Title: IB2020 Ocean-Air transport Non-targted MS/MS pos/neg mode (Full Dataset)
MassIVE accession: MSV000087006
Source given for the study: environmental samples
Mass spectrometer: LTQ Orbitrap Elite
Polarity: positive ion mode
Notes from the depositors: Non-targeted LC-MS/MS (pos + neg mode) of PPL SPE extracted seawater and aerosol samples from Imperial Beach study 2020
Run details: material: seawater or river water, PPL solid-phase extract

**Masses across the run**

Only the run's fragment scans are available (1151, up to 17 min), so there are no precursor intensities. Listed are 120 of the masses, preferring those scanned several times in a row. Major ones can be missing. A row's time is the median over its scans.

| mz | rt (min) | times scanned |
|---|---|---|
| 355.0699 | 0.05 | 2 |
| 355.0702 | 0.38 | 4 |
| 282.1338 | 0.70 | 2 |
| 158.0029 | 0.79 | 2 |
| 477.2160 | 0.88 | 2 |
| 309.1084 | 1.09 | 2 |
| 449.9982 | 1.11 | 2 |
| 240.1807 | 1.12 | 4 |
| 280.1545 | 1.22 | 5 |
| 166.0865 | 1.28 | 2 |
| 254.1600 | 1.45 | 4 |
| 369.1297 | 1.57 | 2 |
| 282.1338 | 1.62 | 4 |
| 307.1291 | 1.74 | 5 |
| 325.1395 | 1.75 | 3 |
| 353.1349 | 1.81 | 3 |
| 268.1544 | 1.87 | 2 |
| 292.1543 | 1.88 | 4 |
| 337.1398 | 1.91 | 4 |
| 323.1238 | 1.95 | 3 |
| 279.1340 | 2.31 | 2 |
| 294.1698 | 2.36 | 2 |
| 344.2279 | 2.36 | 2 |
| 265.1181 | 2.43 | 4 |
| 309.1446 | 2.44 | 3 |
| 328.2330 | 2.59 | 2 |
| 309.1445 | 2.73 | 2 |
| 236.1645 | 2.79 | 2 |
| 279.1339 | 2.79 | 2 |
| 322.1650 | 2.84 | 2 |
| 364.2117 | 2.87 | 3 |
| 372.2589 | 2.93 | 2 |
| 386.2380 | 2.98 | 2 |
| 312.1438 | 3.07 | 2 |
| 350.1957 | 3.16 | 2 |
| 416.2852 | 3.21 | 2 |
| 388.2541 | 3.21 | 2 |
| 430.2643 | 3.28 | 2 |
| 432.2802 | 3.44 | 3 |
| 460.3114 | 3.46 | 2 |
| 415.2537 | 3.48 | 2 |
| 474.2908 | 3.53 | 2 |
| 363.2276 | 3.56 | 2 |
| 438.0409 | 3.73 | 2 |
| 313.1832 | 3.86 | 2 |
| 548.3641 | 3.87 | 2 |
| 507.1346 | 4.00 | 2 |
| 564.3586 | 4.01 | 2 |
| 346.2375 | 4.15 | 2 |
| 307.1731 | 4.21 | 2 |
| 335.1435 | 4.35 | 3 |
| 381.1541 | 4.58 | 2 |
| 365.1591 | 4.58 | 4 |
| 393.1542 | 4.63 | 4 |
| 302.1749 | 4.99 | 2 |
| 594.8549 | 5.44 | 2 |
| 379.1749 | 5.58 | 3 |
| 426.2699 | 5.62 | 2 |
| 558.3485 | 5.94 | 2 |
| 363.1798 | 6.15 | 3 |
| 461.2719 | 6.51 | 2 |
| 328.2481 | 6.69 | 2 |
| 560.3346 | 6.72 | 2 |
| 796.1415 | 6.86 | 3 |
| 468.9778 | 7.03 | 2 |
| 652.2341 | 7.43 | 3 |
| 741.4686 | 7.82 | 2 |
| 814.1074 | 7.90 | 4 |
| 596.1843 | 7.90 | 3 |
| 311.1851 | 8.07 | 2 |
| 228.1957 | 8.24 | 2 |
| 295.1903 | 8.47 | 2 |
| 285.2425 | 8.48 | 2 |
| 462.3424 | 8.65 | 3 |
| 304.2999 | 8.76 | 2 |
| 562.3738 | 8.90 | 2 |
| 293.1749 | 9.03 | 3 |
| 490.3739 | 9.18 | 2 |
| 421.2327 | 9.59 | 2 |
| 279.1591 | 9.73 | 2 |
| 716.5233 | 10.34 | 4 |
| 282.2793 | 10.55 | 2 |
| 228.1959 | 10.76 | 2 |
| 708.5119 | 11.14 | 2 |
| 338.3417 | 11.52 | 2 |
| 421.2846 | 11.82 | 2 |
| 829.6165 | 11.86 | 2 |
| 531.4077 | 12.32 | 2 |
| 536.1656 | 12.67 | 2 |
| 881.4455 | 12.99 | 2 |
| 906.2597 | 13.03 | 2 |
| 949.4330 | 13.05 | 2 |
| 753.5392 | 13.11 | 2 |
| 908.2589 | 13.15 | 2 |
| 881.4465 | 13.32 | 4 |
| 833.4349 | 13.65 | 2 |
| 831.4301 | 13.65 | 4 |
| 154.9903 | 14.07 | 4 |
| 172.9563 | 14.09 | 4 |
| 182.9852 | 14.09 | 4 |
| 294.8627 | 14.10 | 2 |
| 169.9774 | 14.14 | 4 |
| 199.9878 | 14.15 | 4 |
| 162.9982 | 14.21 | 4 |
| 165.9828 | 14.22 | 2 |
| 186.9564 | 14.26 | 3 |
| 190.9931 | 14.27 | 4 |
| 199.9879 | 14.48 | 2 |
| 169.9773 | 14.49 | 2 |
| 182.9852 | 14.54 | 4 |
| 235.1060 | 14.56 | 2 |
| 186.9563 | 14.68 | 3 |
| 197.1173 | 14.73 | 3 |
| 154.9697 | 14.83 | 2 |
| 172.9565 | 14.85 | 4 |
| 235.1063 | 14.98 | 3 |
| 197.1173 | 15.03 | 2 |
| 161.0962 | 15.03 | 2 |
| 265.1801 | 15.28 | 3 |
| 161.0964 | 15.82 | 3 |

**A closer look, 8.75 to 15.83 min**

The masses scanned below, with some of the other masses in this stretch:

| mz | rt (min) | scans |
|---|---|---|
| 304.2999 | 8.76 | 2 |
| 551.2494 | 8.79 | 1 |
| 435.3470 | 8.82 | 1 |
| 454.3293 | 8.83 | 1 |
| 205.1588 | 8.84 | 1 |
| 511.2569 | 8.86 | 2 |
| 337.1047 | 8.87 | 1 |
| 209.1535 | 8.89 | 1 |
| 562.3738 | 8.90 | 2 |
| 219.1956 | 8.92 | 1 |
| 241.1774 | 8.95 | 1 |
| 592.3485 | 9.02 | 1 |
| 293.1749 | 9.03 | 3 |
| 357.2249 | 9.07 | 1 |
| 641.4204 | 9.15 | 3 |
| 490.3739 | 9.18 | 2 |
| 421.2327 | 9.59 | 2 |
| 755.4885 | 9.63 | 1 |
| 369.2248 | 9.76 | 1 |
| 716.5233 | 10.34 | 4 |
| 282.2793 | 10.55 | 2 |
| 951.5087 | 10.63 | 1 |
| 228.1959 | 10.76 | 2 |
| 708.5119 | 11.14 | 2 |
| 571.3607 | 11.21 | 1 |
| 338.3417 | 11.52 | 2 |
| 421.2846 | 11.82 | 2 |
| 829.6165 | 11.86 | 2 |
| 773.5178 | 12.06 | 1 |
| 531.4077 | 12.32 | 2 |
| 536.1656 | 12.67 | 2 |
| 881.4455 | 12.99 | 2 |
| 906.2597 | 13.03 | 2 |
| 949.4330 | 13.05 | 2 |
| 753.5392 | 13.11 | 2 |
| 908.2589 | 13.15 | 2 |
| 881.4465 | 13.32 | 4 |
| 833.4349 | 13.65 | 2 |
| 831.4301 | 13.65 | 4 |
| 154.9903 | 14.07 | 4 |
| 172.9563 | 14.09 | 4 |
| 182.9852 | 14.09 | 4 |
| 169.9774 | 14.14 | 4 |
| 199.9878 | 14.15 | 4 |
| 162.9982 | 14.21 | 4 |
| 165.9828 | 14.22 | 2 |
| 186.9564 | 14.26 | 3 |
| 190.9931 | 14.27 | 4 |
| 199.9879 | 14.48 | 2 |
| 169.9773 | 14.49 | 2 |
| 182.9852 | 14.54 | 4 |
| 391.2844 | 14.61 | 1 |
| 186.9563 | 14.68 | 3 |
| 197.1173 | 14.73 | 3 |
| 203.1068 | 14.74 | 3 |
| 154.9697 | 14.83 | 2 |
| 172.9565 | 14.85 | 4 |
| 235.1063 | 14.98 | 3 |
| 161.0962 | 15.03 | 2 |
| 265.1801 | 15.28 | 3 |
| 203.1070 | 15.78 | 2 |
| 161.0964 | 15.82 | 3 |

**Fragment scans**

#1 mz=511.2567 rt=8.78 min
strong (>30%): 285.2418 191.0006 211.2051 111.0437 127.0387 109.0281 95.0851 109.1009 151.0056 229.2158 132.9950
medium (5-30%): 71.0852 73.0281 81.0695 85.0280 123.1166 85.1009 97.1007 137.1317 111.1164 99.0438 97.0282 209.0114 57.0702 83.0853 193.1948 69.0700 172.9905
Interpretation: By mass alone: 137.1317 C10H17+, 127.0387 C6H7O3+, 123.1166 C9H15+, 111.1164 C8H15+, 111.0437 C6H7O2+, 109.1009 C8H13+, 109.0281 C6H5O2+, 99.0438 C5H7O2+, 97.1007 C7H13+, 97.0282 C5H5O2+, 95.0851 C7H11+, 85.1009 C6H13+, 85.0280 C4H5O2+, 83.0853 C6H11+, 81.0695 C6H9+, 73.0281 C3H5O2+, 71.0852 C5H11+, 69.0700 C5H9+.

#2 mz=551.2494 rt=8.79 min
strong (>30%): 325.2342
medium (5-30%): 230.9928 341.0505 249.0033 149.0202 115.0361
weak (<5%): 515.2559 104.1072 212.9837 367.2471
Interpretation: Probably SQMG 14:0, C23H44O11S, as [M+Na]+. Estimated probability 0.79.
Peak assignments: 115.0361 C3H8NaO3+ | 230.9928 C6H8NaO6S+ | 249.0033 C6H10NaO7S+ | 325.2342 C17H34NaO4+ | 341.0505 C9H18NaO10S+

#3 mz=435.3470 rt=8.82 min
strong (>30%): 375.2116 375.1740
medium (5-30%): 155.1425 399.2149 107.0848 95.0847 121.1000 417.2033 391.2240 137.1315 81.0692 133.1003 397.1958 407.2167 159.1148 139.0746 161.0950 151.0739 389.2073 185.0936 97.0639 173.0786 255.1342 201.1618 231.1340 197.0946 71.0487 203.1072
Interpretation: Ion formula probably C27H47O4+.

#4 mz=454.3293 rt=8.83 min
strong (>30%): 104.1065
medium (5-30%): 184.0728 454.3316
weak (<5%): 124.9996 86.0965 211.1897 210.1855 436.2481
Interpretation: Probably LPC O-14:0, C22H48NO6P, as [M+H]+. Estimated probability 0.78.
Peak assignments: 104.1065 C5H14NO+ | 184.0728 C5H15NO4P+ | 454.3316 C22H49NO6P+ precursor

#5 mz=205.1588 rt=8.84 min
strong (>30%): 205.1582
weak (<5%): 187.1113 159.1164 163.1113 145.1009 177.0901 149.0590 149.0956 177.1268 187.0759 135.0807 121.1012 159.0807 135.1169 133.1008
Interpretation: Ion formula probably C14H21O+. The call may need more than this one scan. Estimated probability 0.84.
Peak assignments: 121.1012 C9H13+ loss of C5H8O | 133.1008 C10H13+ loss of C4H8O | 135.0807 C9H11O+ loss of C5H10 | 135.1169 C10H15+ loss of C4H6O | 145.1009 C11H13+ loss of C3H8O | 149.0956 C10H13O+ loss of C4H8 | 159.1164 C12H15+ loss of C2H6O | 163.1113 C11H15O+ loss of C3H6 | 177.1268 C12H17O+ loss of C2H4 | 205.1582 C14H21O+ precursor

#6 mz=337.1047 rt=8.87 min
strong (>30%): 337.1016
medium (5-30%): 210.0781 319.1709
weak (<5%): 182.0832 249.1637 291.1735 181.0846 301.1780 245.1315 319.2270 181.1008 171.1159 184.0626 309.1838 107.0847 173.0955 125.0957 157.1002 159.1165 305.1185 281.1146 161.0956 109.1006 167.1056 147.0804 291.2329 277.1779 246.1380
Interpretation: Ion formula probably C18H18NaO5+. A better scan would help confirm this.

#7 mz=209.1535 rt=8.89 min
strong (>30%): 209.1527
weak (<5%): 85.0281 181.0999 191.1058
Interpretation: Ion formula probably C13H21O2+.

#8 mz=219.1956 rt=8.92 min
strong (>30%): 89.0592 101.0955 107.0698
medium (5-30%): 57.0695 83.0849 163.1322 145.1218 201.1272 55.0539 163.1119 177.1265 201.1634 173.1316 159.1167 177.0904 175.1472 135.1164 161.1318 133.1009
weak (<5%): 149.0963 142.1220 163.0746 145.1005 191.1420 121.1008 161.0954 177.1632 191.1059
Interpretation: Tentatively 1-[2-(2-butoxyethoxy)ethoxy]butane, CCCCOCCOCCOCCCC or a related isomer (C12H26O3, [M+H]+). Estimated probability 0.50.
Peak assignments: 55.0539 C4H7+ | 57.0695 C4H9+ | 83.0849 C6H11+ | 101.0955 C6H13O+ | 107.0698 C4H11O3+ | 135.1164 C10H15+ | 145.1218 C8H17O2+ loss of C4H10O | 163.1322 C8H19O3+ loss of C4H8

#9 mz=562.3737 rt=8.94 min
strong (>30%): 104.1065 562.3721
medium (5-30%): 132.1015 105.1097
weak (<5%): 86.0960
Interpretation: Tentatively LDGCC 22:6, CCC=CCC=CCC=CCC=CCC=CCC=CCCC(=O)OCC(O)COC(OCC[N+](C)(C)C)C(=O)[O-] or a related isomer (C32H51NO7, [M+H]+). Estimated probability 0.66. Likely class: Glycerolipids.
Peak assignments: 104.1065 C5H14NO+ | 132.1015 C6H14NO2+ | 562.3721 C32H52NO7+ precursor

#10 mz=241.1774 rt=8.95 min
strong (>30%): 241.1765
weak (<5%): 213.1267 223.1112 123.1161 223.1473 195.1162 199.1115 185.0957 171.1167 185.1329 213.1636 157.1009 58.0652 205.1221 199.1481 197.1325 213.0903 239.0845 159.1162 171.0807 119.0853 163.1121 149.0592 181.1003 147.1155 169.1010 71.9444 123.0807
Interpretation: Comes out with scan 8, and together they fit one molecule, C12H26O3, as [M+H]+ there and [M+Na]+ here. That would make the ion C12H26NaO3+.

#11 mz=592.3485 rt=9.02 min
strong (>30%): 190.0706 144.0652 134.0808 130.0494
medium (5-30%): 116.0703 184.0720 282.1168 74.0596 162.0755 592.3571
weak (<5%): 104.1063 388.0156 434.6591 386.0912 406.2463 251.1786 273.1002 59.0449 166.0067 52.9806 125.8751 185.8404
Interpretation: Candidate ion formulas, none certain: C32H50NO9+ 0.74. If C32H50NO9+: assigned ions: 282.1168 C10H20NO8+, 251.1786 C19H23+, 190.0706 C7H12NO5+, 162.0755 C6H12NO4+.

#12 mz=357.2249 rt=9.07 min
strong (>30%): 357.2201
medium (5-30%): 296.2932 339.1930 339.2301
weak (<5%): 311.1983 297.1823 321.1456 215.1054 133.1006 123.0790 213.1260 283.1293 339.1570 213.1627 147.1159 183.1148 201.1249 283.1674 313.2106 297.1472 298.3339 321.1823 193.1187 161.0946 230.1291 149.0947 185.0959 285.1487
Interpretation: By mass alone: 147.1159 C11H15+, 133.1006 C10H13+.

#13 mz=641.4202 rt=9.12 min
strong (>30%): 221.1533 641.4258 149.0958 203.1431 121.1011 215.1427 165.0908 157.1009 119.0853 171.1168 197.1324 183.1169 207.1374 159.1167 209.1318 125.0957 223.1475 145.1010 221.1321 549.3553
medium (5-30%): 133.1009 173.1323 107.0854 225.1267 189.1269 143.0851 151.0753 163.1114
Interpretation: By mass alone: 173.1323 C13H17+, 165.0908 C10H13O2+, 163.1114 C11H15O+, 159.1167 C12H15+, 157.1009 C12H13+, 151.0753 C9H11O2+, 149.0958 C10H13O+, 145.1010 C11H13+, 143.0851 C11H11+, 133.1009 C10H13+, 125.0957 C8H13O+, 121.1011 C9H13+, 119.0853 C9H11+, 107.0854 C8H11+.

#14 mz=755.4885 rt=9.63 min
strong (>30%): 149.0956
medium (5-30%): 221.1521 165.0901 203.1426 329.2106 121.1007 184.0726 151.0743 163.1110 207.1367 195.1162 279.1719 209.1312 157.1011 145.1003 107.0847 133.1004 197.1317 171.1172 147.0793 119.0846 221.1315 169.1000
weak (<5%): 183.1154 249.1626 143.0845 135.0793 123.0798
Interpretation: By mass alone: 163.1110 C11H15O+, 149.0956 C10H13O+, 145.1003 C11H13+, 133.1004 C10H13+, 121.1007 C9H13+, 107.0847 C8H11+.

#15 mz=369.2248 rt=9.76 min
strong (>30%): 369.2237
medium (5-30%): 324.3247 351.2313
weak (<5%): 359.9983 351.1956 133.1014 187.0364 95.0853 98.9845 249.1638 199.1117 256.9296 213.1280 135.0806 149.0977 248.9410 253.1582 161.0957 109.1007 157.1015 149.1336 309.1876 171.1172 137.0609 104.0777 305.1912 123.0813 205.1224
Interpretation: By mass alone: 109.1007 C8H13+, 95.0853 C7H11+.

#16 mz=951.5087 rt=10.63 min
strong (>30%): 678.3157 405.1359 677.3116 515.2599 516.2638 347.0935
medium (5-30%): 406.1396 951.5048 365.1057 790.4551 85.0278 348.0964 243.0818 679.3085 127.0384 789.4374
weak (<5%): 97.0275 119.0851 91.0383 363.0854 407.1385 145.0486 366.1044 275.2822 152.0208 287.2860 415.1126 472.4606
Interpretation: By mass alone: 127.0384 C6H7O3+, 85.0278 C4H5O2+.

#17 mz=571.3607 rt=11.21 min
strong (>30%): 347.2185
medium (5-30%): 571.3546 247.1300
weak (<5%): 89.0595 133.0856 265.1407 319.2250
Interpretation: Ion formula probably C32H52NaO7+. Estimated probability 0.80.
Peak assignments: 247.1300 C13H20NaO3+ | 347.2185 C19H32NaO4+ | 571.3546 C32H52NaO7+ precursor

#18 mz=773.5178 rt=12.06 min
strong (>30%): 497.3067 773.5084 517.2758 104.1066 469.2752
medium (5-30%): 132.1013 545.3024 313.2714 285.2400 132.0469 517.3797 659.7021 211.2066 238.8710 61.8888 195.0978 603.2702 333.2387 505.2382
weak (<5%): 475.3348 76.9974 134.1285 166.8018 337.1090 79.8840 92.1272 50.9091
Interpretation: By mass alone: 132.1013 C6H14NO2+, 104.1066 C5H14NO+. Commonly read as 104.1066 (choline), though other structures fit.

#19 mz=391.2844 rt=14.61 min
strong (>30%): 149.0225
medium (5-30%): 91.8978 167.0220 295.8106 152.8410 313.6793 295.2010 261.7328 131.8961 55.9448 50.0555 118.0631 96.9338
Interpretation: Likely formula C24H38O4 ([M+H]+, ion C24H39O4+). Estimated probability 0.89.
Peak assignments: 149.0225 C8H5O3+
Ranked candidates for C24H38O4 [M+H]+: 0.06 Dioctyl Phthalate, CCCCCCCCOC(=O)c1ccccc1C(=O)OCCCCCCCC | 0.05 Diisooctyl phthalate, CC(C)CCCCCOC(=O)c1ccccc1C(=O)OCCCCCC(C)C | 0.89 other

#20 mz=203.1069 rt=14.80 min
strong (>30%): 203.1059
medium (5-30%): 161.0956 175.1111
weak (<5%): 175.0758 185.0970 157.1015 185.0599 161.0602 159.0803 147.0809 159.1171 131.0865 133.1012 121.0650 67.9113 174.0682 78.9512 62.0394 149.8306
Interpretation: Ion formula probably C13H15O2+. Another ion of the same compound would help confirm this. Estimated probability 0.69.
Peak assignments: 133.1012 C10H13+ loss of C3H2O2 | 147.0809 C10H11O+ loss of C3H4O | 157.1015 C12H13+ loss of CH2O2 | 159.0803 C11H11O+ loss of C2H4O | 159.1171 C12H15+ loss of CO2 | 161.0956 C11H13O+ loss of C2H2O | 175.1111 C12H15O+ loss of CO | 203.1059 C13H15O2+ precursor

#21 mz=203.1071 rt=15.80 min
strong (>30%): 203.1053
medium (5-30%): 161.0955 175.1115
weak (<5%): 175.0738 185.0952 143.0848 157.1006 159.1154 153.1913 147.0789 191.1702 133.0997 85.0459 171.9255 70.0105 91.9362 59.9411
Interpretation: Candidate ion formulas, none certain: C13H15O2+ 0.94. If C13H15O2+: assigned ions: 185.0952 C13H13O+, 175.1115 C12H15O+, 175.0738 C11H11O2+, 161.0955 C11H13O+, 159.1154 C12H15+, 157.1006 C12H13+, 147.0789 C10H11O+, 143.0848 C11H11+, 133.0997 C10H13+. Neutral losses: H2O to 185.0952, CO to 175.1115, C2H2O to 161.0955.

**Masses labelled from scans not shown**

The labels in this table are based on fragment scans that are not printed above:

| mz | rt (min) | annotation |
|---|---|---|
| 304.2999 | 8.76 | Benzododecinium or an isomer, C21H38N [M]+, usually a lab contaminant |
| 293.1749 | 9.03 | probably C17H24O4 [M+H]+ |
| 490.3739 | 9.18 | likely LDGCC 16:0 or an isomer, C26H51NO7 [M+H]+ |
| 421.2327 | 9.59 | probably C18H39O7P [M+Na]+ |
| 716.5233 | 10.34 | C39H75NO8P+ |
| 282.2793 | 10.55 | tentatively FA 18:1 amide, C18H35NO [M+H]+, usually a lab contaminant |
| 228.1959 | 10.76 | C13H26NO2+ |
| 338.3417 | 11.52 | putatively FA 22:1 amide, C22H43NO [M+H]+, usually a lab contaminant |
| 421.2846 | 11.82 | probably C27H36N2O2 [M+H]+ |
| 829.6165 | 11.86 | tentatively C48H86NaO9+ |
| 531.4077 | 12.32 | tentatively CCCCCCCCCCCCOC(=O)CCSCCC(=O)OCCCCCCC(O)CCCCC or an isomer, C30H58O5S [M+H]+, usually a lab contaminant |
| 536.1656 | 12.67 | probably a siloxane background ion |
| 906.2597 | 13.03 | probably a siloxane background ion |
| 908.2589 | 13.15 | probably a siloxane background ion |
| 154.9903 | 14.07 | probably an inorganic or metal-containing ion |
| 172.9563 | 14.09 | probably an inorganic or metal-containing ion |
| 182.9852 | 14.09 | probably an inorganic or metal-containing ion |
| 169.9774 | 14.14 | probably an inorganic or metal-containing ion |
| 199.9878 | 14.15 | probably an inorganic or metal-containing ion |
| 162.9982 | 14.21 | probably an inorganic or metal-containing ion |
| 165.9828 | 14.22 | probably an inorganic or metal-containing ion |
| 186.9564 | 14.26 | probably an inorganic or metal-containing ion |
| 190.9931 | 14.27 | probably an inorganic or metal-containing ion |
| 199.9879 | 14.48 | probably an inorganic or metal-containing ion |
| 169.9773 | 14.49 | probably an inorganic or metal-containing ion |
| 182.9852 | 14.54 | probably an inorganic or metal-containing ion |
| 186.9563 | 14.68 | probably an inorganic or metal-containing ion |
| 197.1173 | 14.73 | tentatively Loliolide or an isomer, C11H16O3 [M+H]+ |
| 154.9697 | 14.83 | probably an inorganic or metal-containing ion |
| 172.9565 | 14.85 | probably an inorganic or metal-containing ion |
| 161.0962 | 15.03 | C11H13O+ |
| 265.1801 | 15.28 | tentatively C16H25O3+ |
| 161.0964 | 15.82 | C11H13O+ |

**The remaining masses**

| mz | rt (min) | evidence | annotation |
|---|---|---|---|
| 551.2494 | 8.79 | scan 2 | likely SQMG 14:0, C23H44O11S [M+Na]+ |
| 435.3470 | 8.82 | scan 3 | tentatively C27H47O4+ |
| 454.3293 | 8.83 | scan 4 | likely LPC O-14:0, C22H48NO6P [M+H]+ |
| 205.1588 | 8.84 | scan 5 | tentatively C14H21O+ |
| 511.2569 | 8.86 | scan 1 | unknown |
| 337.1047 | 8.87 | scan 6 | tentatively C18H18NaO5+ |
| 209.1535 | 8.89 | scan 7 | tentatively C13H21O2+ |
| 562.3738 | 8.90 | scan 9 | tentatively LDGCC 22:6 or an isomer, C32H51NO7 [M+H]+ |
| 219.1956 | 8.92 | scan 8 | tentatively 1-[2-(2-butoxyethoxy)ethoxy]butane or an isomer, C12H26O3 [M+H]+, usually a lab contaminant |
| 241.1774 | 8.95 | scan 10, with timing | probably [M+Na]+ of the molecule that gives 219.1956 (tentatively 1-[2-(2-butoxyethoxy)ethoxy]butane or an isomer), usually a lab contaminant |
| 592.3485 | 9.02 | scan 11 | unknown |
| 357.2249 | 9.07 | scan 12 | unknown |
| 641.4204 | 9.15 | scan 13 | unknown |
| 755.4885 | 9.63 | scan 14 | unknown |
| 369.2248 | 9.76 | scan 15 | unknown |
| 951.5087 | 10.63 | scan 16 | unknown |
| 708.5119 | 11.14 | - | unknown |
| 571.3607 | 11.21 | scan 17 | tentatively C32H52NaO7+ |
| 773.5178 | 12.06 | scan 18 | unknown |
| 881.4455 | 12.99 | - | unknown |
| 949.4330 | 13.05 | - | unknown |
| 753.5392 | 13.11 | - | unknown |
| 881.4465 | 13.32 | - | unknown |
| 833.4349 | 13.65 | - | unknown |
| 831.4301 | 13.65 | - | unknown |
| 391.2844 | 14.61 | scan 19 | probably C24H38O4 [M+H]+ |
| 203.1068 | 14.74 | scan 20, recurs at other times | tentatively C13H15O2+ (perhaps background, or a peak's tail) |
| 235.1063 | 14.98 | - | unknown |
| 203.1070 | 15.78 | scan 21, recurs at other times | unknown (perhaps background, or a peak's tail) |

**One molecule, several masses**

- At 8.92 min, 2 masses probably come from one molecule, tentatively 1-[2-(2-butoxyethoxy)ethoxy]butane or an isomer (C12H26O3), usually a lab contaminant: 219.1956 [M+H]+ and 241.1774 [M+Na]+.